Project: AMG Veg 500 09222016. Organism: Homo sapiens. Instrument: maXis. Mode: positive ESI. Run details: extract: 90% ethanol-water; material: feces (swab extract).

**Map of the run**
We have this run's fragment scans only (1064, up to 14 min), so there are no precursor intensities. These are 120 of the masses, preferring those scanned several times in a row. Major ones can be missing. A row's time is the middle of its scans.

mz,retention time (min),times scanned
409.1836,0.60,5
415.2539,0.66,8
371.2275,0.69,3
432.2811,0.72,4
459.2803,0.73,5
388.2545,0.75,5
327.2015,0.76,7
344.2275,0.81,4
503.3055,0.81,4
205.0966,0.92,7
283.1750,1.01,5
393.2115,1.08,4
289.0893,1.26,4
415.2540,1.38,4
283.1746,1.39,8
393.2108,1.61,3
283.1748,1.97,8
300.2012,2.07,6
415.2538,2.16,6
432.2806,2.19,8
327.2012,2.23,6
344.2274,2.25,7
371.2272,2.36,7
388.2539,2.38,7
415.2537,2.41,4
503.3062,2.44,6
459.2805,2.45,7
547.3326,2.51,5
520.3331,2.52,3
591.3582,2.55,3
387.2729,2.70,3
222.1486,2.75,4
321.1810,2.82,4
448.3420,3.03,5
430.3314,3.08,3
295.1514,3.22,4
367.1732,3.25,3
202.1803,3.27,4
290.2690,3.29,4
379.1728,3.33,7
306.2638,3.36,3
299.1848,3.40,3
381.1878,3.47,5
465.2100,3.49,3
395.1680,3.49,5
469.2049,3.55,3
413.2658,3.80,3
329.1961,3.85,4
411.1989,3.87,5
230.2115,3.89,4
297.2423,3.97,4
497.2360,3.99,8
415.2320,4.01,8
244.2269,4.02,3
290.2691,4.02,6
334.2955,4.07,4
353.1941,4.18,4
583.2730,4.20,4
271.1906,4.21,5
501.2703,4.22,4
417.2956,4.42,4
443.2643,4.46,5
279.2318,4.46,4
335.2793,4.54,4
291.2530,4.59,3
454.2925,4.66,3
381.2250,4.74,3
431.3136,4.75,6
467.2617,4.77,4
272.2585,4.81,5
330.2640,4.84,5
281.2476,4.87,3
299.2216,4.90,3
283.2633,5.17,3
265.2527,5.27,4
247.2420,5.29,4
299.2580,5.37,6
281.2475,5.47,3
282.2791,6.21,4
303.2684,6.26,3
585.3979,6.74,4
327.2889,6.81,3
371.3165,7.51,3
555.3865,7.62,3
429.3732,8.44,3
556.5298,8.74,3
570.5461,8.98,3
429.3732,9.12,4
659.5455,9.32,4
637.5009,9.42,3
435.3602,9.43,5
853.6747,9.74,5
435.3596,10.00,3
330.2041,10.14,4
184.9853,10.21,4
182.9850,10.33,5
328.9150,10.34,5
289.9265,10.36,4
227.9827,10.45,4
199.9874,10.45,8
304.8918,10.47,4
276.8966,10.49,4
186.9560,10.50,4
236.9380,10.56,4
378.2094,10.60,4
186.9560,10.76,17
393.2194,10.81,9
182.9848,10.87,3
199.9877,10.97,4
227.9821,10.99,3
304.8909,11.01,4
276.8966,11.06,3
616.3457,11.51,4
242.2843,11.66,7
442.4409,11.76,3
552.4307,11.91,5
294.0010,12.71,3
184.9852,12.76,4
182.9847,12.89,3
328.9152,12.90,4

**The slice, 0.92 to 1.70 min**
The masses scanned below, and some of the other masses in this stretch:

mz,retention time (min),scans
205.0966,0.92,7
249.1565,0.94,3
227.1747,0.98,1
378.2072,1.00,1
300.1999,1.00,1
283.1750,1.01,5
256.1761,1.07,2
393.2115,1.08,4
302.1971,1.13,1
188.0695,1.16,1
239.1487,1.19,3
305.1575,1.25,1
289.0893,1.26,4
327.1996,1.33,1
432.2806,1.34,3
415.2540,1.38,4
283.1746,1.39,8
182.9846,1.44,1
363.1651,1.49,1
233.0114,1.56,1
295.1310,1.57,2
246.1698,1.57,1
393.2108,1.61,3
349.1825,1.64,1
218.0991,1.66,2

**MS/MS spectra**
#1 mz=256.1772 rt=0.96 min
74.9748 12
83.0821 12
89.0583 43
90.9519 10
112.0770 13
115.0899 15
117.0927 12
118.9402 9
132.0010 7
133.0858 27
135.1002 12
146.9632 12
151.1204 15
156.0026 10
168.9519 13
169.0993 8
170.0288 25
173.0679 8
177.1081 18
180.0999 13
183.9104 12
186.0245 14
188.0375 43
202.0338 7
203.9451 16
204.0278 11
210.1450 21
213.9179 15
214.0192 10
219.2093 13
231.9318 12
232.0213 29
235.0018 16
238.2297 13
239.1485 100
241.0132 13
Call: Not annotated.

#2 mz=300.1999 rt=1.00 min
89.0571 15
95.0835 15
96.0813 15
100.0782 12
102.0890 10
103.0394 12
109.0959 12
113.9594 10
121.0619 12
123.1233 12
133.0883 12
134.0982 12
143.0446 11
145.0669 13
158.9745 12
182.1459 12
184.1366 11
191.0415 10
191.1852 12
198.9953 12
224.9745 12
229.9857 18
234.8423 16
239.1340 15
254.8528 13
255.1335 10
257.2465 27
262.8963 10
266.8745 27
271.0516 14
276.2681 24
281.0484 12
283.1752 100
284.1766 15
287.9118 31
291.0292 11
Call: Best ion formula, uncertain: C12H30NO7+. A better scan would help confirm this. Some main peaks are unassigned, so the spectrum may be mixed.

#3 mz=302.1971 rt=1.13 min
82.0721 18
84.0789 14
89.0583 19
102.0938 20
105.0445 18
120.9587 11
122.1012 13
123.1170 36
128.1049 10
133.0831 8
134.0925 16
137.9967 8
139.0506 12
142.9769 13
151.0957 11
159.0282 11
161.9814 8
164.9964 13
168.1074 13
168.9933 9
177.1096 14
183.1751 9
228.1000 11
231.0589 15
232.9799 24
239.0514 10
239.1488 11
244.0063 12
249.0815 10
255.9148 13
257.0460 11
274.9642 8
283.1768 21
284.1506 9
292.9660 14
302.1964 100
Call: Fragments with one fitting formula: 123.1170 C9H15+, 105.0445 C6H5N2+.

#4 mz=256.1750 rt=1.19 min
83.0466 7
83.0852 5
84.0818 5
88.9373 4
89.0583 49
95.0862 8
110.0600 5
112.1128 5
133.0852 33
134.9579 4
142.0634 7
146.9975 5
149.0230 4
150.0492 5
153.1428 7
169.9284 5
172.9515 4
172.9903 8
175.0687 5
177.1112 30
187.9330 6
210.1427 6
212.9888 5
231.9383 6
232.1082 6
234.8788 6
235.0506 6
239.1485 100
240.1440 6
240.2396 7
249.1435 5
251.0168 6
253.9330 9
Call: Best ion formula, uncertain: C10H26NO6+.
Annotated peaks: 240.1440 = C9H22NO6+ (CH4 lost); 239.1485 = C10H23O6+ (NH3 lost); 177.1112 = C8H17O4+; 133.0852 = C6H13O3+; 110.0600 = C6H8NO+; 89.0583 = C4H9O2+; 83.0852 = C6H11+
Possible structures for C10H22O6 [M+NH4]+ (probability): pentaethylene glycol, OCCOCCOCCOCCOCCO: 0.21; something else: 0.79

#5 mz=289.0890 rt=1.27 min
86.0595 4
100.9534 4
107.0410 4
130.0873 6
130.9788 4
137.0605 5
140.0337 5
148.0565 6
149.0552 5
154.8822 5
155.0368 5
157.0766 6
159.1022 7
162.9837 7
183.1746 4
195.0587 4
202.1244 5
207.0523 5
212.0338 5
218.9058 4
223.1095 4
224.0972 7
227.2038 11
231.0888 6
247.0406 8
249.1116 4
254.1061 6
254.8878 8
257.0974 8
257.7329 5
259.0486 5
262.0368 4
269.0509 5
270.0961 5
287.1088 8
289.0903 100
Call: Neutral losses: C3H6 to 247.0406. Fragments with one fitting formula: 140.0337 C6H6NO3+, 86.0595 C4H8NO+.

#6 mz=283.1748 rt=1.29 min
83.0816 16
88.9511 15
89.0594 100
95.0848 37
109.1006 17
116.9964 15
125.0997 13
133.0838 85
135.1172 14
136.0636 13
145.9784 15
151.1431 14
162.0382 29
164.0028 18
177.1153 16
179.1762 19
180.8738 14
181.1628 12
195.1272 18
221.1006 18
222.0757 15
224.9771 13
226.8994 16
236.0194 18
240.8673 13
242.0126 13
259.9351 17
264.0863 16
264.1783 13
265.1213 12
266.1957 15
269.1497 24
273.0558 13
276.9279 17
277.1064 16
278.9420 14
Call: Fragments with one fitting formula: 89.0594 C4H9O2+.

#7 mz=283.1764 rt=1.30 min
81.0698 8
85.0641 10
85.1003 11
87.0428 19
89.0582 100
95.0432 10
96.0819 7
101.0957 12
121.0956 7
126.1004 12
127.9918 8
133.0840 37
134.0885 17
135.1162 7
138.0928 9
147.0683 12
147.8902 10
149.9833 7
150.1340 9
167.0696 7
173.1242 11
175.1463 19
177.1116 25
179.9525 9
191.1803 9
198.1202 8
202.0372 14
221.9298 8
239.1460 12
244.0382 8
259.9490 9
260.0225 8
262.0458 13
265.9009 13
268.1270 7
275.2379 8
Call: Best ion formula, uncertain: C12H27O7+. A better scan would help confirm this. Some main peaks are unassigned, so the spectrum may be mixed.

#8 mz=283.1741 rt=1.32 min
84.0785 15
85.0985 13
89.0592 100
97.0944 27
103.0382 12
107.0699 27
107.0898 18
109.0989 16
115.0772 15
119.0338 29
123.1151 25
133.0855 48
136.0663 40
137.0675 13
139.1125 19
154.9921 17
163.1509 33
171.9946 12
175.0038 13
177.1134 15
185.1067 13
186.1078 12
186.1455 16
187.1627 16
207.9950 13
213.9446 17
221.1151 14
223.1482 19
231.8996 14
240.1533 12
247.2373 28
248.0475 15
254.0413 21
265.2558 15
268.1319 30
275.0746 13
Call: Best ion formula, uncertain: C12H27O7+. A better scan would help confirm this. Some main peaks are unassigned, so the spectrum may be mixed.

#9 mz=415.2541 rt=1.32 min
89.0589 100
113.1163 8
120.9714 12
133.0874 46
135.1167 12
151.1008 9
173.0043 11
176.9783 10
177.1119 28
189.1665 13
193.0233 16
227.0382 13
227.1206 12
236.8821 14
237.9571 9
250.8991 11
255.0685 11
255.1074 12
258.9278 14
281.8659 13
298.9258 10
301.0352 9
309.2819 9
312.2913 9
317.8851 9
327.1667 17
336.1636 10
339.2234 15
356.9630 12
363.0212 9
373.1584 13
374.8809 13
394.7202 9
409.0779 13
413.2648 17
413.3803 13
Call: [M+H]+ of C18H38O10; best candidate, uncertain: Nonaethylene glycol, OCCOCCOCCOCCOCCOCCOCCOCCOCCO.

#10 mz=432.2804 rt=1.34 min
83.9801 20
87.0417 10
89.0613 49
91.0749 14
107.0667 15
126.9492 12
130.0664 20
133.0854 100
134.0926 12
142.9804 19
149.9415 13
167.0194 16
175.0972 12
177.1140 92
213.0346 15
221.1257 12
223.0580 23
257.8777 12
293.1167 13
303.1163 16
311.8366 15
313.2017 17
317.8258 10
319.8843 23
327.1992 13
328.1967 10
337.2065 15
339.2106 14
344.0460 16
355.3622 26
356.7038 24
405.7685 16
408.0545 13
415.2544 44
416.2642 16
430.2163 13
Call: Elutes with scan 9, and the two masses fit one molecule, C18H38O10, as [M+H]+ there and [M+NH4]+ here. The ion is then C18H42NO10+.

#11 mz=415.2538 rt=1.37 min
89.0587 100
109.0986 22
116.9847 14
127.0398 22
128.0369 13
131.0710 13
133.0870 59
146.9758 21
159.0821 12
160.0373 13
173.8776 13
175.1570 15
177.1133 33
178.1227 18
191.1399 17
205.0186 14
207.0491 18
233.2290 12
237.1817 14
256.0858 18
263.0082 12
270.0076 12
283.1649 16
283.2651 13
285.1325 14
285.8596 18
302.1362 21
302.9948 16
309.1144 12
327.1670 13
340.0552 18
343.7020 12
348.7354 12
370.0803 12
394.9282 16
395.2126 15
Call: [M+H]+ of C18H38O10; best candidate, uncertain: Nonaethylene glycol, OCCOCCOCCOCCOCCOCCOCCOCCOCCO. Some main peaks are unassigned, so the spectrum may be mixed.

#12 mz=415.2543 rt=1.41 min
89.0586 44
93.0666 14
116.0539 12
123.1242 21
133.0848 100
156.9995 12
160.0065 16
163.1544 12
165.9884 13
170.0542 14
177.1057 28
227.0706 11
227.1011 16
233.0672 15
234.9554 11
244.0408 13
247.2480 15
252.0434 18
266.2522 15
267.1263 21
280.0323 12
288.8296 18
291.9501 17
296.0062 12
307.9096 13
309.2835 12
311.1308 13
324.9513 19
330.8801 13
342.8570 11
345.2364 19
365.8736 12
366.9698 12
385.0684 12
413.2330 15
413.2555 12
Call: [M+H]+ of C18H38O10; best candidate, uncertain: Nonaethylene glycol, OCCOCCOCCOCCOCCOCCOCCOCCOCCO. Some main peaks are unassigned, so the spectrum may be mixed.

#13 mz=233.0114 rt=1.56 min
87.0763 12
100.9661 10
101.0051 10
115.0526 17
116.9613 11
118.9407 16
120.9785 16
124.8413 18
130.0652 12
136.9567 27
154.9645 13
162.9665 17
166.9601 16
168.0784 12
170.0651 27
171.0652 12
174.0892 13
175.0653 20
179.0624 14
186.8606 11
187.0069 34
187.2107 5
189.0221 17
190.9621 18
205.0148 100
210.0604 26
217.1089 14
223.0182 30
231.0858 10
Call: Neutral losses: CO to 205.0148, C6H6 to 154.9645.

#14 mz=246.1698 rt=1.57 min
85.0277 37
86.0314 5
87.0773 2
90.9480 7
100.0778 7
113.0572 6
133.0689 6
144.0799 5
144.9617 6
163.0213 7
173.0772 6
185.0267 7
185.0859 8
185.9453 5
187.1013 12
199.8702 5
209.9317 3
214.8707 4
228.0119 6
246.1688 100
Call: The ion is C12H24NO4+.

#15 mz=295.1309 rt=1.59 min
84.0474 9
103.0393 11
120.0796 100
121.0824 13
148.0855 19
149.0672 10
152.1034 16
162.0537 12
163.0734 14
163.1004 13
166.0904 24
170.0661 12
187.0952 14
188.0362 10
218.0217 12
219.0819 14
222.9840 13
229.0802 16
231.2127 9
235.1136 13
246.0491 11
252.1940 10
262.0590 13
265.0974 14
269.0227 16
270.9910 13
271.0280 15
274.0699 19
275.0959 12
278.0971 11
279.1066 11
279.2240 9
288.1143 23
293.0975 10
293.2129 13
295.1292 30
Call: Fragments with one fitting formula: 148.0855 C8H10N3+, 120.0796 C8H10N+, 103.0393 C4H7O3+.

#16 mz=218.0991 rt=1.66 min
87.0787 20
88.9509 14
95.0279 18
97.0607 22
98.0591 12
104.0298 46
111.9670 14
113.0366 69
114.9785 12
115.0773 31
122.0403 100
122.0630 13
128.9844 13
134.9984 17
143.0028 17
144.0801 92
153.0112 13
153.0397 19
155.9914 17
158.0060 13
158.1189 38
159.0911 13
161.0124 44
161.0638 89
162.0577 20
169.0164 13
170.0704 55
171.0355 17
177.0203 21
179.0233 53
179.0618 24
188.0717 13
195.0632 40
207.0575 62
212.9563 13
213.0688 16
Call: Fragments with one fitting formula: 144.0801 C10H10N+.

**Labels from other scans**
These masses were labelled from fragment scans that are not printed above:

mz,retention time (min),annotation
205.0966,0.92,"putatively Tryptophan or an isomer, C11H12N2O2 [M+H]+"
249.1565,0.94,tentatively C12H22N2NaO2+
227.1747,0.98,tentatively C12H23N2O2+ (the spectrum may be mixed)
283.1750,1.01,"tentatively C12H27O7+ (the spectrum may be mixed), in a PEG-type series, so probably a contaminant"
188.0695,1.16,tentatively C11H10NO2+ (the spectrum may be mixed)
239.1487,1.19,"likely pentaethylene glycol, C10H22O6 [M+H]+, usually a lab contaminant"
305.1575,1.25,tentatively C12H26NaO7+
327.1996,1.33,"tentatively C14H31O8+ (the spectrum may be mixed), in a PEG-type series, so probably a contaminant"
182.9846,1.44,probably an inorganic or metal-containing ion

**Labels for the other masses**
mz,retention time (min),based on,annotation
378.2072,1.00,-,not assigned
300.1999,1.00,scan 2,tentatively C12H30NO7+ (the spectrum may be mixed)
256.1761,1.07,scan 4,tentatively C10H26NO6+
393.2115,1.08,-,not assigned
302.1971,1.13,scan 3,not assigned
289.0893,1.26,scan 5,not assigned
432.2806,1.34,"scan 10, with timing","probably [M+NH4]+ of the molecule that gives 415.2540 (tentatively Nonaethylene glycol), usually a lab contaminant"
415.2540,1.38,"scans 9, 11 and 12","tentatively Nonaethylene glycol, C18H38O10 [M+H]+, usually a lab contaminant"
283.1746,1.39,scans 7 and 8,"tentatively C12H27O7+ (the spectrum may be mixed), in a PEG-type series, so probably a contaminant"
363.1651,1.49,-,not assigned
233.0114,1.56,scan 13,not assigned
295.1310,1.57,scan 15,not assigned
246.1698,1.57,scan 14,probably C12H24NO4+
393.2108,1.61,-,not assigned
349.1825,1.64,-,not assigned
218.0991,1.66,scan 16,not assigned

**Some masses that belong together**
- At 1.38 min, 2 masses probably come from one molecule, tentatively Nonaethylene glycol (C18H38O10), usually a lab contaminant: 415.2540 [M+H]+ and 432.2806 [M+NH4]+.